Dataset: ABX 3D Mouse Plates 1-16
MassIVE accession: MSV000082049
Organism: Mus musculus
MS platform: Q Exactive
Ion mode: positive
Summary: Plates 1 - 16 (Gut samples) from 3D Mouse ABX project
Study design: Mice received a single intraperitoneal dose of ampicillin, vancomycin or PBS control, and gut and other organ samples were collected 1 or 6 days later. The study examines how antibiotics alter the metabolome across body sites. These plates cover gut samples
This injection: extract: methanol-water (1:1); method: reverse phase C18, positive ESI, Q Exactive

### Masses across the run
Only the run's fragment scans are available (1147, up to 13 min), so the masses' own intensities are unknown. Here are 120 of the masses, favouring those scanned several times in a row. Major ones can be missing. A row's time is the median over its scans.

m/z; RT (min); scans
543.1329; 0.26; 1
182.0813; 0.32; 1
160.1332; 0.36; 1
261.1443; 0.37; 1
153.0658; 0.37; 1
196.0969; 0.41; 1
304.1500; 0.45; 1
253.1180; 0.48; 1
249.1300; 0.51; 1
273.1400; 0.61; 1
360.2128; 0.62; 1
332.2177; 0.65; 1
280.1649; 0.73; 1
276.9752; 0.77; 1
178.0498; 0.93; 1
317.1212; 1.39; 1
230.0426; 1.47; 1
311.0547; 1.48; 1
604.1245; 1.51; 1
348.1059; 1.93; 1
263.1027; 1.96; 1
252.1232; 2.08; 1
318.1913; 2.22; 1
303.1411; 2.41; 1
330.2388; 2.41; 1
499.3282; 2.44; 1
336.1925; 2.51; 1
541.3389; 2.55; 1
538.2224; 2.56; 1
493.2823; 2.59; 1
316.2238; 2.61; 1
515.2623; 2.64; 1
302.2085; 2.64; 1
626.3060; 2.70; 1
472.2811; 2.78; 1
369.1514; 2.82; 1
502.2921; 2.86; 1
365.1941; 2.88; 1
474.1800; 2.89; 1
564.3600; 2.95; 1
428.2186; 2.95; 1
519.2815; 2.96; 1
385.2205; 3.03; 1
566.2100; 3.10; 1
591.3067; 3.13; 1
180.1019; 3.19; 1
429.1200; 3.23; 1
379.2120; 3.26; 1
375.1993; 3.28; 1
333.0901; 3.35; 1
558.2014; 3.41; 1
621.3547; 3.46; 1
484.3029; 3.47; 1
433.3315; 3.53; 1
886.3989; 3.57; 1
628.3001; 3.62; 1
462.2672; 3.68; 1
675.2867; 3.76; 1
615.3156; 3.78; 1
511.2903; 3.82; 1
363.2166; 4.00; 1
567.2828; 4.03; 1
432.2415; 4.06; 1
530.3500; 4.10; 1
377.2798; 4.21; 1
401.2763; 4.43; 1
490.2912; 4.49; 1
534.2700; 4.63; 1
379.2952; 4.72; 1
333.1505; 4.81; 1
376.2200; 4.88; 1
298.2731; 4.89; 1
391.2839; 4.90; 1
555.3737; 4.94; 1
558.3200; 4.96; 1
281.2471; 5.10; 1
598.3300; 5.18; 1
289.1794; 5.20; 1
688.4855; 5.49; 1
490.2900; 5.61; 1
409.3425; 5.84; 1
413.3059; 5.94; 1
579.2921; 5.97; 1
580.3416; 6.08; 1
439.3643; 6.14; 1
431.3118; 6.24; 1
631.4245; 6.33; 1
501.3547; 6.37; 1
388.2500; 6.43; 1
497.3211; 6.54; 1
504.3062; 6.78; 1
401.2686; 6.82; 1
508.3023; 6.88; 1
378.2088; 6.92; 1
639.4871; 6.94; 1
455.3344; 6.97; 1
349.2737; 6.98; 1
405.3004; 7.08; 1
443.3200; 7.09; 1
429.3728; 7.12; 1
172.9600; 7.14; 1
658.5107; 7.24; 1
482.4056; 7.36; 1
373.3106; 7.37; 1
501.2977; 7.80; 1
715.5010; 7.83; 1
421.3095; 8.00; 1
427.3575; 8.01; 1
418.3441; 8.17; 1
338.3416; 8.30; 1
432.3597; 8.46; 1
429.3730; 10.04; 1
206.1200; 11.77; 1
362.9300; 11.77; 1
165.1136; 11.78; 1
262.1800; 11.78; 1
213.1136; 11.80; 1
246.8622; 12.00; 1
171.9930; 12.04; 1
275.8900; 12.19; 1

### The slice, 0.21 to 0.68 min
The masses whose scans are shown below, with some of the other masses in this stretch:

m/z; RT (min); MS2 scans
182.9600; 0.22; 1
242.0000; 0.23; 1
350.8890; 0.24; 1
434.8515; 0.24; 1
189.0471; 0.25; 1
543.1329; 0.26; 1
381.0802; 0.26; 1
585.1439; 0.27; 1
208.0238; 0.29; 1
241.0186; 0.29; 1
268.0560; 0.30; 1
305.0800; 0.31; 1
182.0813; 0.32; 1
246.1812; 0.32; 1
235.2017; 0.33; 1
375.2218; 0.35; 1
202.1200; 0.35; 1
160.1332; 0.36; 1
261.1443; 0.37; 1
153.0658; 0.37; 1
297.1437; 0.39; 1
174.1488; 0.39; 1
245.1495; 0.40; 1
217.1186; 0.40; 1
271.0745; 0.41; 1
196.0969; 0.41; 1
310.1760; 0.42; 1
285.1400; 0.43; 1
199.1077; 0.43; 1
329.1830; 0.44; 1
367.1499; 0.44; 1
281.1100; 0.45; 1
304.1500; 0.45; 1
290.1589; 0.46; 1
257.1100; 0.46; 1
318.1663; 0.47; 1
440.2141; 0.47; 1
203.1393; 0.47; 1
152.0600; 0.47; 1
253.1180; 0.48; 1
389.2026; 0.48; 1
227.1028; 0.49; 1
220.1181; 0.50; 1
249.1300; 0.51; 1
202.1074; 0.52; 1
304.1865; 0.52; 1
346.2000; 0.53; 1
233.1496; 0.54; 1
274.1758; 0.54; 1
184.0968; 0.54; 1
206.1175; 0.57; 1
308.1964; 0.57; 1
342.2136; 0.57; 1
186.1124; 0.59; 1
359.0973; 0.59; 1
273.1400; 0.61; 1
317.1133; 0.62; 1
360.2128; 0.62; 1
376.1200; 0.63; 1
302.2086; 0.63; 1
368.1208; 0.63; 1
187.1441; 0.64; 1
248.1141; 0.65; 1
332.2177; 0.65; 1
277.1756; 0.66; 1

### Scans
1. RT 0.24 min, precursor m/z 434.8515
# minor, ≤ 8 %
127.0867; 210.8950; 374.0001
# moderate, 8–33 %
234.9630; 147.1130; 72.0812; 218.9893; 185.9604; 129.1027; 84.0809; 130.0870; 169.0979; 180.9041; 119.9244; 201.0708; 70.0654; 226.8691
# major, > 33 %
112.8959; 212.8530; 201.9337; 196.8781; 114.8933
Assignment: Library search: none. No formula scored well. By mass alone: 147.1130 C6H15N2O2+, 130.0870 C6H12NO2+, 129.1027 C6H13N2O+, 127.0867 C6H11N2O+, 84.0809 C5H10N+, 72.0812 C4H10N+, 70.0654 C4H8N+.

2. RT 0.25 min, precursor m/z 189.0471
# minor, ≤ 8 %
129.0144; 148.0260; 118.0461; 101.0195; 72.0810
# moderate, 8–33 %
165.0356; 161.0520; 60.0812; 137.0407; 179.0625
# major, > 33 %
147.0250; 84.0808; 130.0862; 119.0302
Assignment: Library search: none. No formula scored well. Mass differences fit CO to 161.0520.

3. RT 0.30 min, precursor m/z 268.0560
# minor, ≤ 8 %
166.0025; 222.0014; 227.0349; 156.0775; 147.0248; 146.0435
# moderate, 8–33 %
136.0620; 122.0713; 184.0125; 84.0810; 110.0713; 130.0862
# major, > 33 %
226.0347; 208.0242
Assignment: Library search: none. No formula scored well. By mass alone: 136.0620 C5H6N5+, 122.0713 C6H8N3+, 110.0713 C5H8N3+. Possible markers: 136.0620 (protonated adenine).

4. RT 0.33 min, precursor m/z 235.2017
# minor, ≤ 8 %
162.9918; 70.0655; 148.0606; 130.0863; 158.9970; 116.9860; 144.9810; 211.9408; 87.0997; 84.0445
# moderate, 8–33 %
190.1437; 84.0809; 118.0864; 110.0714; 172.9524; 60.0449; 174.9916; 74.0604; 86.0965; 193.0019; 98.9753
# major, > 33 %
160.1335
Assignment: C11H27N2O3+; most likely C11H26N2O3 as [M+H]+. No structure assigned.
Fragment ions:
m/z 190.1437 C9H20NO3+ (loss of C2H7N)
m/z 160.1335 C8H18NO2+ (loss of C3H9NO)
m/z 118.0864 C5H12NO2+
m/z 86.0965 C5H12N+
m/z 84.0809 C5H10N+
m/z 84.0445 C4H6NO+
m/z 74.0604 C3H8NO+
m/z 70.0655 C4H8N+
m/z 60.0449 C2H6NO+

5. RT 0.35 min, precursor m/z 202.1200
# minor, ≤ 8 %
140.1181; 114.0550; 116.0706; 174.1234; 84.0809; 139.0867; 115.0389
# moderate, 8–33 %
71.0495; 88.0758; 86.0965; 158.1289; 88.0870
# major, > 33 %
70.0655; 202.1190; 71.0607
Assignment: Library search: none. No formula scored well. By mass alone: 158.1289 C7H16N3O+, 140.1181 C7H14N3+, 114.0550 C5H8NO2+, 88.0870 C3H10N3+, 88.0758 C4H10NO+, 86.0965 C5H12N+, 71.0607 C3H7N2+, 71.0495 C4H7O+, 70.0655 C4H8N+. Possible markers: 70.0655 (proline immonium).

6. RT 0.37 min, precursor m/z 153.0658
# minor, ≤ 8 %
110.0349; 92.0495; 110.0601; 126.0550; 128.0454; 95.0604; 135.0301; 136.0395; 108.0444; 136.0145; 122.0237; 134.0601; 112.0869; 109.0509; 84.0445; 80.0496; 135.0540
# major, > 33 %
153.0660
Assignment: The ion is C7H9N2O2+. Likely class: Pyridines and derivatives.
Fragment ions:
m/z 153.0660 C7H9N2O2+ precursor
m/z 136.0395 C7H6NO2+ (loss of NH3)
m/z 126.0550 C6H8NO2+ (loss of HCN)
m/z 122.0237 C6H4NO2+ (loss of CH5N)
m/z 110.0601 C6H8NO+ (loss of HNCO)
m/z 108.0444 C6H6NO+ (loss of CH3NO)
m/z 95.0604 C5H7N2+ (loss of C2H2O2)
m/z 92.0495 C6H6N+ (loss of CH3NO2)
m/z 84.0445 C4H6NO+ (loss of C3H3NO)
m/z 80.0496 C5H6N+ (loss of C2H3NO2)

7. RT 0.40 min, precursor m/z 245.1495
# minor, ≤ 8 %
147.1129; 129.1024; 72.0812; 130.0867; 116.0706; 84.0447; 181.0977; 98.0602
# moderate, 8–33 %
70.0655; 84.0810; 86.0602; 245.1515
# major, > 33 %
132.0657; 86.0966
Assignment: [M+H]+ of C11H20N2O4; a weak lead is CC(C)CC(N)C(=O)N1CC(O)CC1C(=O)O or something close to it. Likely class: Carboxylic acids and derivatives.
Fragment ions:
m/z 245.1515 C11H21N2O4+ precursor
m/z 147.1129 C6H15N2O2+ (loss of C5H6O2)
m/z 132.0657 C5H10NO3+
m/z 130.0867 C6H12NO2+
m/z 129.1024 C6H13N2O+
m/z 116.0706 C5H10NO2+
m/z 86.0966 C5H12N+
m/z 86.0602 C4H8NO+
m/z 84.0810 C5H10N+
m/z 72.0812 C4H10N+
m/z 70.0655 C4H8N+

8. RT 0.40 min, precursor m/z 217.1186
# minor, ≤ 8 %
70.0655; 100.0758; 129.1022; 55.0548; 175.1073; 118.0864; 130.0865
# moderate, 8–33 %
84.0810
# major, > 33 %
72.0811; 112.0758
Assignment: [M+H]+ of C9H16N2O4; probably 2,5-Bis(acetylamino)pentanoic acid, CC(=O)NCCCC(NC(C)=O)C(=O)O or a near isomer. Likely class: Carboxylic acids and derivatives.
Chance of each structure for C9H16N2O4 [M+H]+:
2,5-Bis(acetylamino)pentanoic acid, CC(=O)NCCCC(NC(C)=O)C(=O)O (0.40)
other (0.60)
Fragment ions:
m/z 175.1073 C7H15N2O3+ (loss of C2H2O)
m/z 129.1022 C6H13N2O+ (loss of C3H4O3)
m/z 118.0864 C5H12NO2+ (loss of C4H5NO2)
m/z 112.0758 C6H10NO+
m/z 100.0758 C5H10NO+
m/z 84.0810 C5H10N+
m/z 72.0811 C4H10N+
m/z 70.0655 C4H8N+
m/z 55.0548 C4H7+

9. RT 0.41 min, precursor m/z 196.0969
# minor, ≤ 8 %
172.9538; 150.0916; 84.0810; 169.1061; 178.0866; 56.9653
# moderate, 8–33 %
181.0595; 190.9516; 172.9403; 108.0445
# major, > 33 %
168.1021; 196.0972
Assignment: C10H14NO3+; most likely C10H13NO3 as [M+H]+. No structure assigned. Likely class: Pyridines and derivatives.
Chance of each structure for C10H13NO3 [M+H]+:
5-(1-hydroxybutyl)pyridine-2-carboxylic acid, CCCC(O)c1ccc(C(=O)O)nc1 (0.16)
5-(2-hydroxybutyl)pyridine-2-carboxylic acid, CCC(O)Cc1ccc(C(=O)O)nc1 (0.07)
other (0.77)
Fragment ions:
m/z 196.0972 C10H14NO3+ precursor
m/z 168.1021 C9H14NO2+ (loss of CO)
m/z 150.0916 C9H12NO+ (loss of CH2O2)
m/z 108.0445 C6H6NO+ (loss of C4H8O2)
m/z 84.0810 C5H10N+

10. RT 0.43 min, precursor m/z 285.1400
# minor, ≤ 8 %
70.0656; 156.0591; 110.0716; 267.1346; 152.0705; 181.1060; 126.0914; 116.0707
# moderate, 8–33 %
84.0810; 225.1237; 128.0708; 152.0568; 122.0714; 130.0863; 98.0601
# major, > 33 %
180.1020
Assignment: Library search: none. No formula scored well. By mass alone: 130.0863 C6H12NO2+, 128.0708 C6H10NO2+, 122.0714 C6H8N3+, 98.0601 C5H8NO+, 84.0810 C5H10N+, 70.0656 C4H8N+. Possible markers: 84.0810 (lysine or pipecolate immonium).

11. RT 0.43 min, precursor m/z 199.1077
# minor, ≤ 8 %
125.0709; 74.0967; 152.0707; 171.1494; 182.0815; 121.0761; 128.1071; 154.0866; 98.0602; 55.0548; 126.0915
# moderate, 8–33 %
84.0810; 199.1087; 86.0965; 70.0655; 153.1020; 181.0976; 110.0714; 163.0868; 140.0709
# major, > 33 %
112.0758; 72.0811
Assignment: The ion is C9H15N2O3+.
Fragment ions:
m/z 199.1087 C9H15N2O3+ precursor
m/z 182.0815 C9H12NO3+ (loss of NH3)
m/z 181.0976 C9H13N2O2+ (loss of H2O)
m/z 163.0868 C9H11N2O+ (loss of 2 H2O)
m/z 154.0866 C8H12NO2+ (loss of CH3NO)
m/z 153.1020 C8H13N2O+ (loss of CH2O2)
m/z 152.0707 C8H10NO2+ (loss of CH5NO)
m/z 140.0709 C7H10NO2+ (loss of C2H5NO)
m/z 128.1071 C7H14NO+ (loss of C2HNO2)
m/z 126.0915 C7H12NO+ (loss of C2H3NO2)
m/z 125.0709 C6H9N2O+ (loss of C3H6O2)
m/z 121.0761 C7H9N2+ (loss of C2H6O3)
m/z 112.0758 C6H10NO+ (loss of C3H5NO2)
m/z 98.0602 C5H8NO+
m/z 86.0965 C5H12N+
m/z 84.0810 C5H10N+
m/z 74.0967 C4H12N+
m/z 72.0811 C4H10N+
m/z 70.0655 C4H8N+
m/z 55.0548 C4H7+

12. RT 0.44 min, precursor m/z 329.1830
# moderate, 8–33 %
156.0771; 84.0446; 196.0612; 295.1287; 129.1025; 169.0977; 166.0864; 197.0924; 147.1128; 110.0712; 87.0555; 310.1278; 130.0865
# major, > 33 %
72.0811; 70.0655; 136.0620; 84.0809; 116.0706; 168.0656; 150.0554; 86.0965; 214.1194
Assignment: C14H25N4O5+; most likely C14H24N4O5 as [M+H]+. No structure assigned.
Chance of each structure for C14H24N4O5 [M+H]+:
Val-Asn-Pro, CC(C)C(N)C(=O)NC(CC(N)=O)C(=O)N1CCCC1C(=O)O (0.47)
other (0.53)
Fragment ions:
m/z 214.1194 C9H16N3O3+
m/z 197.0924 C9H13N2O3+
m/z 196.0612 C9H10NO4+
m/z 169.0977 C8H13N2O2+
m/z 168.0656 C8H10NO3+
m/z 166.0864 C9H12NO2+
m/z 156.0771 C6H10N3O2+
m/z 150.0554 C8H8NO2+
m/z 147.1128 C6H15N2O2+
m/z 130.0865 C6H12NO2+
m/z 129.1025 C6H13N2O+
m/z 116.0706 C5H10NO2+
m/z 110.0712 C5H8N3+
m/z 87.0555 C3H7N2O+
m/z 86.0965 C5H12N+
m/z 84.0809 C5H10N+
m/z 84.0446 C4H6NO+
m/z 72.0811 C4H10N+
m/z 70.0655 C4H8N+

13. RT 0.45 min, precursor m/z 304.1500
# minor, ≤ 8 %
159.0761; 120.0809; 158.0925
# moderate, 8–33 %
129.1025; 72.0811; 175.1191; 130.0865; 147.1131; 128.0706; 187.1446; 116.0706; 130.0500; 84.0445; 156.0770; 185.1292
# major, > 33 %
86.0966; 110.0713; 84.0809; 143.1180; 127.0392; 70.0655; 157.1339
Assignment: C12H22N3O6+; most likely C12H21N3O6 as [M+H]+. No structure assigned.
Chance of each structure for C12H21N3O6 [M+H]+:
Gly-Ile-Asp, CCC(C)C(NC(=O)CN)C(=O)NC(CC(=O)O)C(=O)O (0.10)
Gly-Leu-Asp, CC(C)CC(NC(=O)CN)C(=O)NC(CC(=O)O)C(=O)O (0.06)
other (0.84)
Fragment ions:
m/z 187.1446 C9H19N2O2+
m/z 185.1292 C9H17N2O2+
m/z 159.0761 C6H11N2O3+
m/z 158.0925 C6H12N3O2+
m/z 157.1339 C8H17N2O+
m/z 156.0770 C6H10N3O2+
m/z 147.1131 C6H15N2O2+
m/z 143.1180 C7H15N2O+
m/z 130.0865 C6H12NO2+
m/z 130.0500 C5H8NO3+
m/z 129.1025 C6H13N2O+
m/z 128.0706 C6H10NO2+
m/z 127.0392 C6H7O3+
m/z 120.0809 C8H10N+
m/z 116.0706 C5H10NO2+
m/z 110.0713 C5H8N3+
m/z 86.0966 C5H12N+
m/z 84.0809 C5H10N+
m/z 84.0445 C4H6NO+
m/z 72.0811 C4H10N+
m/z 70.0655 C4H8N+

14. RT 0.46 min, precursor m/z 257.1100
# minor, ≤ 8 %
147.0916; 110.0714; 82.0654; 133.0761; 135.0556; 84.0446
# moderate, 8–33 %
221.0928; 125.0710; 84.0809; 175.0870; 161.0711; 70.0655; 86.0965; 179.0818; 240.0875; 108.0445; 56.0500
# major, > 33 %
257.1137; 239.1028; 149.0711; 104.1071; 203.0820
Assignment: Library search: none. No formula scored well. By mass alone: 147.0916 C9H11N2+, 133.0761 C8H9N2+, 104.1071 C5H14NO+, 86.0965 C5H12N+, 84.0809 C5H10N+, 84.0446 C4H6NO+, 82.0654 C5H8N+, 70.0655 C4H8N+, 56.0500 C3H6N+. Possible markers: 104.1071 (choline), 86.0965 (leucine or isoleucine immonium), 84.0809 (lysine or pipecolate immonium).

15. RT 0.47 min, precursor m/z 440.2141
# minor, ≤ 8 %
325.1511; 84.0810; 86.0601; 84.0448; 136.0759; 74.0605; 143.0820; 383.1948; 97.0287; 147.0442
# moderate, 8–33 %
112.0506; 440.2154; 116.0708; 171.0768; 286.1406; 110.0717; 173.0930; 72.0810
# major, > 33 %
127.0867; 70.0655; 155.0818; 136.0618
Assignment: C19H30N5O7+; most likely C19H29N5O7 as [M+H]+. No structure assigned.
Chance of each structure for C19H29N5O7 [M+H]+:
NCC(=O)N1CCCC1C(=O)N1CC(O)CC1C(=O)NCC(=O)N1CCCC1C(=O)O (0.48)
other (0.52)
Fragment ions:
m/z 440.2154 C19H30N5O7+ precursor
m/z 325.1511 C14H21N4O5+
m/z 286.1406 C12H20N3O5+
m/z 173.0930 C7H13N2O3+
m/z 171.0768 C7H11N2O3+
m/z 155.0818 C7H11N2O2+
m/z 143.0820 C6H11N2O2+
m/z 136.0759 C8H10NO+
m/z 136.0618 C5H6N5+
m/z 127.0867 C6H11N2O+
m/z 116.0708 C5H10NO2+
m/z 112.0506 C4H6N3O+
m/z 110.0717 C5H8N3+
m/z 97.0287 C5H5O2+
m/z 86.0601 C4H8NO+
m/z 84.0810 C5H10N+
m/z 84.0448 C4H6NO+
m/z 74.0605 C3H8NO+
m/z 72.0810 C4H10N+
m/z 70.0655 C4H8N+

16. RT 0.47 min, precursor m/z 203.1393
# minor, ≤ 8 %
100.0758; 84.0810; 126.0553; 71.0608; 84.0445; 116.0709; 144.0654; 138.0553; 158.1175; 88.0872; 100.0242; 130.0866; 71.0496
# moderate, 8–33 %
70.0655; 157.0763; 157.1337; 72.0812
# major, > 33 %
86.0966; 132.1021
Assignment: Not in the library, but it fragments like Gly-Ile (CCC(C)C(NC(=O)CN)C(=O)O) offset by +14.0157 = +CH2. (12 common, 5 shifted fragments) Ion C9H19N2O3+, neutral C9H18N2O3. The formula is firmer than the structure.
Fragment ions:
m/z 158.1175 C8H16NO2+ (loss of CH3NO)
m/z 157.1337 C8H17N2O+ (loss of CH2O2)
m/z 144.0654 C6H10NO3+ (loss of C3H9N)
m/z 132.1021 C6H14NO2+ (loss of C3H5NO)
m/z 130.0866 C6H12NO2+ (loss of C3H7NO)
m/z 116.0709 C5H10NO2+ (loss of C4H9NO)
m/z 100.0758 C5H10NO+
m/z 86.0966 C5H12N+
m/z 84.0810 C5H10N+
m/z 84.0445 C4H6NO+
m/z 72.0812 C4H10N+
m/z 70.0655 C4H8N+

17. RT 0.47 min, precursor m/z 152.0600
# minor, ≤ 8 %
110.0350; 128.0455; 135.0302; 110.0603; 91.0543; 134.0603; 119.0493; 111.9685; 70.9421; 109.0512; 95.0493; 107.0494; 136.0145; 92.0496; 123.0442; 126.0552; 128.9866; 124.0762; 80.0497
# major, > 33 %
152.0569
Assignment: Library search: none. No formula scored well. By mass alone: 123.0442 C7H7O2+, 110.0603 C6H8NO+, 107.0494 C7H7O+, 95.0493 C6H7O+, 92.0496 C6H6N+, 91.0543 C7H7+, 80.0497 C5H6N+. Possible markers: 91.0543 (benzyl or tropylium).

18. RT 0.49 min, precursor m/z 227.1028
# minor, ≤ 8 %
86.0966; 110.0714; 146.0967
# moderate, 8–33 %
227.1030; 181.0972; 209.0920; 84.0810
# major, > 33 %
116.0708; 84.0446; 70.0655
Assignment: Level 2: PyroGlu-Pro | C10H14N2O4 | [M+H]+ | O=C1CCC(C(=O)N2CCCC2C(=O)O)N1 Isomers are not excluded. Compound class: Carboxylic acids and derivatives.
Fragment ions:
m/z 227.1030 C10H15N2O4+ precursor
m/z 209.0920 C10H13N2O3+ (loss of H2O)
m/z 181.0972 C9H13N2O2+ (loss of CH2O2)
m/z 116.0708 C5H10NO2+
m/z 86.0966 C5H12N+
m/z 84.0810 C5H10N+
m/z 84.0446 C4H6NO+ (*C1CCC(=O)N1)
m/z 70.0655 C4H8N+ pyrrolinium (proline/pyrrolidine immonium)

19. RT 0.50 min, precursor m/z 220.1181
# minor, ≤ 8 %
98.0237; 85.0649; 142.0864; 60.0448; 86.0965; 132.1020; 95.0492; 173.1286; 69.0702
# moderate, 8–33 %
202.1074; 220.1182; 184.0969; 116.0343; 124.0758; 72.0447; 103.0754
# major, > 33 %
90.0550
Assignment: Neutral formula C9H17NO5 ([M+H]+); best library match pantothenic acid, SMILES CC(C)(CO)C(O)C(=O)NCCC(=O)O. Regioisomers cannot be ruled out by MS2. Belongs to Organooxygen compounds.
Fragment ions:
m/z 220.1182 C9H18NO5+ precursor
m/z 202.1074 C9H16NO4+ (loss of H2O)
m/z 184.0969 C9H14NO3+ (loss of 2 H2O)
m/z 142.0864 C7H12NO2+ (loss of C2H6O3)
m/z 124.0758 C7H10NO+
m/z 116.0343 C4H6NO3+ (*C(=O)NCCC(=O)O)
m/z 103.0754 C5H11O2+ (*C(O)C(C)(C)CO)
m/z 98.0237 C4H4NO2+
m/z 95.0492 C6H7O+
m/z 90.0550 C3H8NO2+
m/z 86.0965 C5H12N+
m/z 85.0649 C5H9O+
m/z 72.0447 C3H6NO+
m/z 69.0702 C5H9+

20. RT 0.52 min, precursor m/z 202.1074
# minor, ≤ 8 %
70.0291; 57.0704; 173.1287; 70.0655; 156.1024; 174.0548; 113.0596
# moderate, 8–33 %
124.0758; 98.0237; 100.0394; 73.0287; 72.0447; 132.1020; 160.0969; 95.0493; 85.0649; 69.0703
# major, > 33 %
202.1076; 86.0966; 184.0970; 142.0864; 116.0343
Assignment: Appears at about the same time as scan 19, and together they fit one molecule, C9H17NO5, as [M+H]+ there and [M+H-H2O]+ here. The ion is then C9H16NO4+.
Fragment ions:
m/z 202.1076 C9H16NO4+ precursor
m/z 184.0970 C9H14NO3+ (loss of H2O)
m/z 160.0969 C7H14NO3+ (loss of C2H2O)
m/z 156.1024 C8H14NO2+ (loss of CH2O2)
m/z 142.0864 C7H12NO2+ (loss of C2H4O2)
m/z 132.1020 C6H14NO2+ (loss of C3H2O2)
m/z 124.0758 C7H10NO+ (loss of C2H6O3)
m/z 116.0343 C4H6NO3+ (loss of C5H10O)
m/z 113.0596 C6H9O2+ (loss of C3H7NO2)
m/z 100.0394 C4H6NO2+
m/z 98.0237 C4H4NO2+
m/z 95.0493 C6H7O+
m/z 86.0966 C5H12N+
m/z 85.0649 C5H9O+
m/z 73.0287 C3H5O2+
m/z 72.0447 C3H6NO+
m/z 70.0655 C4H8N+
m/z 70.0291 C3H4NO+
m/z 69.0703 C5H9+
m/z 57.0704 C4H9+

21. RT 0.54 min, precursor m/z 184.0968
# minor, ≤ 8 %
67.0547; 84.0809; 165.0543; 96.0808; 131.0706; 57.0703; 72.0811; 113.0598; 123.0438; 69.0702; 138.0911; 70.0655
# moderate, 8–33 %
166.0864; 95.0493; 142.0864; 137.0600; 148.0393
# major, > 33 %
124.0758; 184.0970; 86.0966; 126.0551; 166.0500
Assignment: Elutes with scan 19, and the two masses fit one molecule, C9H17NO5, as [M+H]+ there and [M+H-2H2O]+ here. So this ion is probably C9H14NO3+.
Fragment ions:
m/z 184.0970 C9H14NO3+ precursor
m/z 166.0864 C9H12NO2+ (loss of H2O)
m/z 142.0864 C7H12NO2+ (loss of C2H2O)
m/z 137.0600 C8H9O2+ (loss of CH5NO)
m/z 131.0706 C6H11O3+ (loss of C3H3N)
m/z 126.0551 C6H8NO2+ (loss of C3H6O)
m/z 124.0758 C7H10NO+ (loss of C2H4O2)
m/z 113.0598 C6H9O2+ (loss of C3H5NO)
m/z 96.0808 C6H10N+ (loss of C3H4O3)
m/z 95.0493 C6H7O+ (loss of C3H7NO2)
m/z 86.0966 C5H12N+ (loss of C4H2O3)
m/z 84.0809 C5H10N+
m/z 72.0811 C4H10N+
m/z 67.0547 C5H7+
m/z 57.0703 C4H9+

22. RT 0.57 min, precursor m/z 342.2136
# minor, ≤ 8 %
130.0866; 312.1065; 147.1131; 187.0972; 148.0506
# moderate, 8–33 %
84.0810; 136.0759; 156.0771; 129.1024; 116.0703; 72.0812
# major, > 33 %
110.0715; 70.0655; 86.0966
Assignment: Tentative composition C15H28N5O4+. This ion alone may not settle the call.
Fragment ions:
m/z 156.0771 C6H10N3O2+
m/z 148.0506 C7H6N3O+
m/z 147.1131 C6H15N2O2+
m/z 136.0759 C8H10NO+
m/z 130.0866 C6H12NO2+
m/z 129.1024 C6H13N2O+
m/z 116.0703 C5H10NO2+
m/z 110.0715 C5H8N3+
m/z 86.0966 C5H12N+
m/z 84.0810 C5H10N+
m/z 72.0812 C4H10N+
m/z 70.0655 C4H8N+

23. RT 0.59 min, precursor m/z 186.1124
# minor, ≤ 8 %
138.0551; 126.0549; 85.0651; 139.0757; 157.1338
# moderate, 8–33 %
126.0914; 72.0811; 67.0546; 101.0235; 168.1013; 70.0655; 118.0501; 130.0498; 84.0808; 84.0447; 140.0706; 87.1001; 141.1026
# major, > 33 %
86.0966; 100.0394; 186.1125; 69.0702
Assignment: The ion is C9H16NO3+.
Fragment ions:
m/z 186.1125 C9H16NO3+ precursor
m/z 168.1013 C9H14NO2+ (loss of H2O)
m/z 140.0706 C7H10NO2+ (loss of C2H6O)
m/z 138.0551 C7H8NO2+
m/z 130.0498 C5H8NO3+ (loss of C4H8)
m/z 126.0914 C7H12NO+ (loss of C2H4O2)
m/z 126.0549 C6H8NO2+ (loss of C3H8O)
m/z 118.0501 C4H8NO3+ (loss of C5H8)
m/z 101.0235 C4H5O3+ (loss of C5H11N)
m/z 100.0394 C4H6NO2+ (loss of C5H10O)
m/z 86.0966 C5H12N+
m/z 84.0808 C5H10N+
m/z 84.0447 C4H6NO+
m/z 72.0811 C4H10N+
m/z 70.0655 C4H8N+
m/z 69.0702 C5H9+
m/z 67.0546 C5H7+

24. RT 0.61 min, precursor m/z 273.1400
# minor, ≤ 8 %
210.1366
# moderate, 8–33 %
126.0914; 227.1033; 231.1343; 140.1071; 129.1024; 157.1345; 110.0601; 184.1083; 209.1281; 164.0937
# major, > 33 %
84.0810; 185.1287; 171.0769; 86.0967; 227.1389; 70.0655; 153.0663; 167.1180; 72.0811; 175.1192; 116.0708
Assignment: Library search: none. No formula scored well. By mass alone: 167.1180 C9H15N2O+, 153.0663 C7H9N2O2+, 140.1071 C8H14NO+, 129.1024 C6H13N2O+, 126.0914 C7H12NO+, 116.0708 C5H10NO2+, 110.0601 C6H8NO+, 86.0967 C5H12N+, 84.0810 C5H10N+, 72.0811 C4H10N+, 70.0655 C4H8N+. Possible markers: 86.0967 (leucine or isoleucine immonium), 84.0810 (lysine or pipecolate immonium), 70.0655 (proline immonium).

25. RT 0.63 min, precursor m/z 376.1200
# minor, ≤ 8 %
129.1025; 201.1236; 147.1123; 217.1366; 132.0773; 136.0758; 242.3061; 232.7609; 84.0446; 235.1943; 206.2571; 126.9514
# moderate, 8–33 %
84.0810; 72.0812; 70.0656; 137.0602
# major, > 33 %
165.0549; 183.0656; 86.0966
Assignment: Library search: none. No formula scored well. By mass alone: 147.1123 C6H15N2O2+, 137.0602 C8H9O2+, 129.1025 C6H13N2O+, 86.0966 C5H12N+, 84.0810 C5H10N+, 72.0812 C4H10N+, 70.0656 C4H8N+. Possible markers: 86.0966 (leucine or isoleucine immonium), 84.0810 (lysine or pipecolate immonium).

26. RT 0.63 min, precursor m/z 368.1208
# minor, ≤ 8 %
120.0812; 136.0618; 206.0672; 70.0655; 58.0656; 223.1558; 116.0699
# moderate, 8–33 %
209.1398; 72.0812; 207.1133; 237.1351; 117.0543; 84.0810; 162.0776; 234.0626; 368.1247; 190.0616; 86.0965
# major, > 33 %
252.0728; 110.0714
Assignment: C14H18N5O7+; most likely C14H17N5O7 as [M+H]+. No structure assigned. Likely class: Purine nucleosides.
Chance of each structure for C14H17N5O7 [M+H]+:
O=C(O)CC(Nc1ncnc2c1ncn2C1CC(O)C(CO)O1)C(=O)O (in silico) (0.22)
other (0.78)
Fragment ions:
m/z 368.1247 C14H18N5O7+ precursor
m/z 252.0728 C9H10N5O4+
m/z 237.1351 C11H17N4O2+
m/z 234.0626 C9H8N5O3+
m/z 207.1133 C11H15N2O2+
m/z 190.0616 C9H8N3O2+
m/z 162.0776 C7H8N5+
m/z 120.0812 C8H10N+
m/z 117.0543 C5H9O3+
m/z 110.0714 C5H8N3+
m/z 86.0965 C5H12N+
m/z 84.0810 C5H10N+
m/z 72.0812 C4H10N+

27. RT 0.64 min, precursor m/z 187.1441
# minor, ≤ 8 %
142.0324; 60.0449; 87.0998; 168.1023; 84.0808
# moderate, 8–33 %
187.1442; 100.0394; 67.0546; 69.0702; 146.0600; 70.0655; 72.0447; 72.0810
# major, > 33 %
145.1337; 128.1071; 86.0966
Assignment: C9H19N2O2+; most likely C9H18N2O2 as [M+H]+. No structure assigned. Likely class: Carboxylic acids and derivatives.
Chance of each structure for C9H18N2O2 [M+H]+:
N-(5-acetamidopentyl)acetamide, CC(=O)NCCCCCNC(C)=O (0.14)
N-(4-acetamidobutyl)propanamide, CCC(=O)NCCCCNC(C)=O (in silico) (0.05)
other (0.81)
Fragment ions:
m/z 187.1442 C9H19N2O2+ precursor
m/z 145.1337 C7H17N2O+ (loss of C2H2O)
m/z 128.1071 C7H14NO+ (loss of C2H5NO)
m/z 100.0394 C4H6NO2+ (loss of C5H13N)
m/z 86.0966 C5H12N+
m/z 72.0810 C4H10N+
m/z 72.0447 C3H6NO+
m/z 70.0655 C4H8N+
m/z 69.0702 C5H9+
m/z 67.0546 C5H7+

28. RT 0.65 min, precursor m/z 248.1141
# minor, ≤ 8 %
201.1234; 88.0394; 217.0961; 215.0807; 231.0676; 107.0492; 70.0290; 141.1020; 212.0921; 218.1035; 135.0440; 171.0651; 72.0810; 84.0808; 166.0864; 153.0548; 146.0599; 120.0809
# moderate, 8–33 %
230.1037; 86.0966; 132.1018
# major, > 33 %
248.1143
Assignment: Formula only (level 4): C11H13N5O2, [M+H]+.
Fragment ions:
m/z 248.1143 C11H14N5O2+ precursor
m/z 230.1037 C11H12N5O+ (loss of H2O)
m/z 218.1035 C10H12N5O+ (loss of CH2O)
m/z 217.0961 C10H11N5O+•
m/z 215.0807 C10H9N5O+•
m/z 166.0864 C9H12NO2+ (loss of C2H2N4)
m/z 146.0599 C9H8NO+
m/z 135.0440 C8H7O2+
m/z 120.0809 C8H10N+
m/z 107.0492 C7H7O+
m/z 88.0394 C3H6NO2+
m/z 84.0808 C5H10N+
m/z 72.0810 C4H10N+
m/z 70.0290 C3H4NO+

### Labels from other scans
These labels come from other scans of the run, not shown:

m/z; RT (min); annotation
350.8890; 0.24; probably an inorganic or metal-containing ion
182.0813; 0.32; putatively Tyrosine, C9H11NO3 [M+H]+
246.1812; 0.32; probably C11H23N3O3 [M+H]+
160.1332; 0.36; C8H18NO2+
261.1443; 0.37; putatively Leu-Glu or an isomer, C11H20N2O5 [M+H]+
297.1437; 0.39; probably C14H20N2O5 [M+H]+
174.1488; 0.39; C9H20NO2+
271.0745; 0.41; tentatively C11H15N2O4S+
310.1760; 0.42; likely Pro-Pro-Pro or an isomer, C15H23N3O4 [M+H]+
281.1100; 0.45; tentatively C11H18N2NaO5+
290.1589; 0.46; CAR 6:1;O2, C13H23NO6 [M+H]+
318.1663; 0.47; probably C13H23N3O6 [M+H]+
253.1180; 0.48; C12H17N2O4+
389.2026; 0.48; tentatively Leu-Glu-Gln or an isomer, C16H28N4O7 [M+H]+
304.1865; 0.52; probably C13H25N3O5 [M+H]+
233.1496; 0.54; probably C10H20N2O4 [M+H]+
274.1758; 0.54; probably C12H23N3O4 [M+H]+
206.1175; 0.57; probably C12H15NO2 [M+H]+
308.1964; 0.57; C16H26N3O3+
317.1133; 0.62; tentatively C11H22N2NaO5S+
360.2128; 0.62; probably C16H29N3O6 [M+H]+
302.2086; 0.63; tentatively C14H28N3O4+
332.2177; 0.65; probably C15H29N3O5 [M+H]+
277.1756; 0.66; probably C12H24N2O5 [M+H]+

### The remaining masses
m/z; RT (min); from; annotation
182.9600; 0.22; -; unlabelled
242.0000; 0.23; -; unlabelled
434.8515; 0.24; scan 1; unlabelled
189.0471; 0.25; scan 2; unlabelled
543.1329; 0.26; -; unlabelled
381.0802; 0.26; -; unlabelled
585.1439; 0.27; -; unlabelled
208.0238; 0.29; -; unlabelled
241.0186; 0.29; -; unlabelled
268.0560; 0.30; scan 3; unlabelled
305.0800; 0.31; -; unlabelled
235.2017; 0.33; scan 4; probably C11H26N2O3 [M+H]+
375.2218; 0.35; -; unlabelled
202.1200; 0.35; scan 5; unlabelled
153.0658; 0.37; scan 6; C7H9N2O2+
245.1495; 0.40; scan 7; tentatively CC(C)CC(N)C(=O)N1CC(O)CC1C(=O)O or an isomer, C11H20N2O4 [M+H]+
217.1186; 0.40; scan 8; likely 2,5-Bis(acetylamino)pentanoic acid or an isomer, C9H16N2O4 [M+H]+
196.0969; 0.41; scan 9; probably C10H13NO3 [M+H]+
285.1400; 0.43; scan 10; unlabelled
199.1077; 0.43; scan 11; C9H15N2O3+
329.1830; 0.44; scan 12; probably C14H24N4O5 [M+H]+
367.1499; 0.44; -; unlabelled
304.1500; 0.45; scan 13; probably C12H21N3O6 [M+H]+
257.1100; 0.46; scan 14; unlabelled
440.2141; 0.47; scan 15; probably C19H29N5O7 [M+H]+
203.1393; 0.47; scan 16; C9H19N2O3+
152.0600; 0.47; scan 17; unlabelled
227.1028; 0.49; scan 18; putatively PyroGlu-Pro, C10H14N2O4 [M+H]+
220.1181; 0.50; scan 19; putatively pantothenic acid, C9H17NO5 [M+H]+
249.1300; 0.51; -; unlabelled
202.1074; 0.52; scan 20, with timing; probably [M+H-H2O]+ of the molecule that gives 220.1181 (putatively pantothenic acid)
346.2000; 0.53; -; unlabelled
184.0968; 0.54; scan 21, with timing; probably [M+H-2H2O]+ of the molecule that gives 220.1181 (putatively pantothenic acid)
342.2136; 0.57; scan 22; tentatively C15H28N5O4+
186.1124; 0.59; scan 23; C9H16NO3+
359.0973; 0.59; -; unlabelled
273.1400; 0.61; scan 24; unlabelled
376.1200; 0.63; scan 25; unlabelled
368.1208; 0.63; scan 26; probably C14H17N5O7 [M+H]+
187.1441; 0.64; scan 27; probably C9H18N2O2 [M+H]+
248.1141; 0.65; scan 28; probably C11H13N5O2 [M+H]+

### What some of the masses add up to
- At 0.50 min, 3 masses probably come from one molecule, putatively pantothenic acid (C9H17NO5): 220.1181 [M+H]+, 202.1074 [M+H-H2O]+ and 184.0968 [M+H-2H2O]+.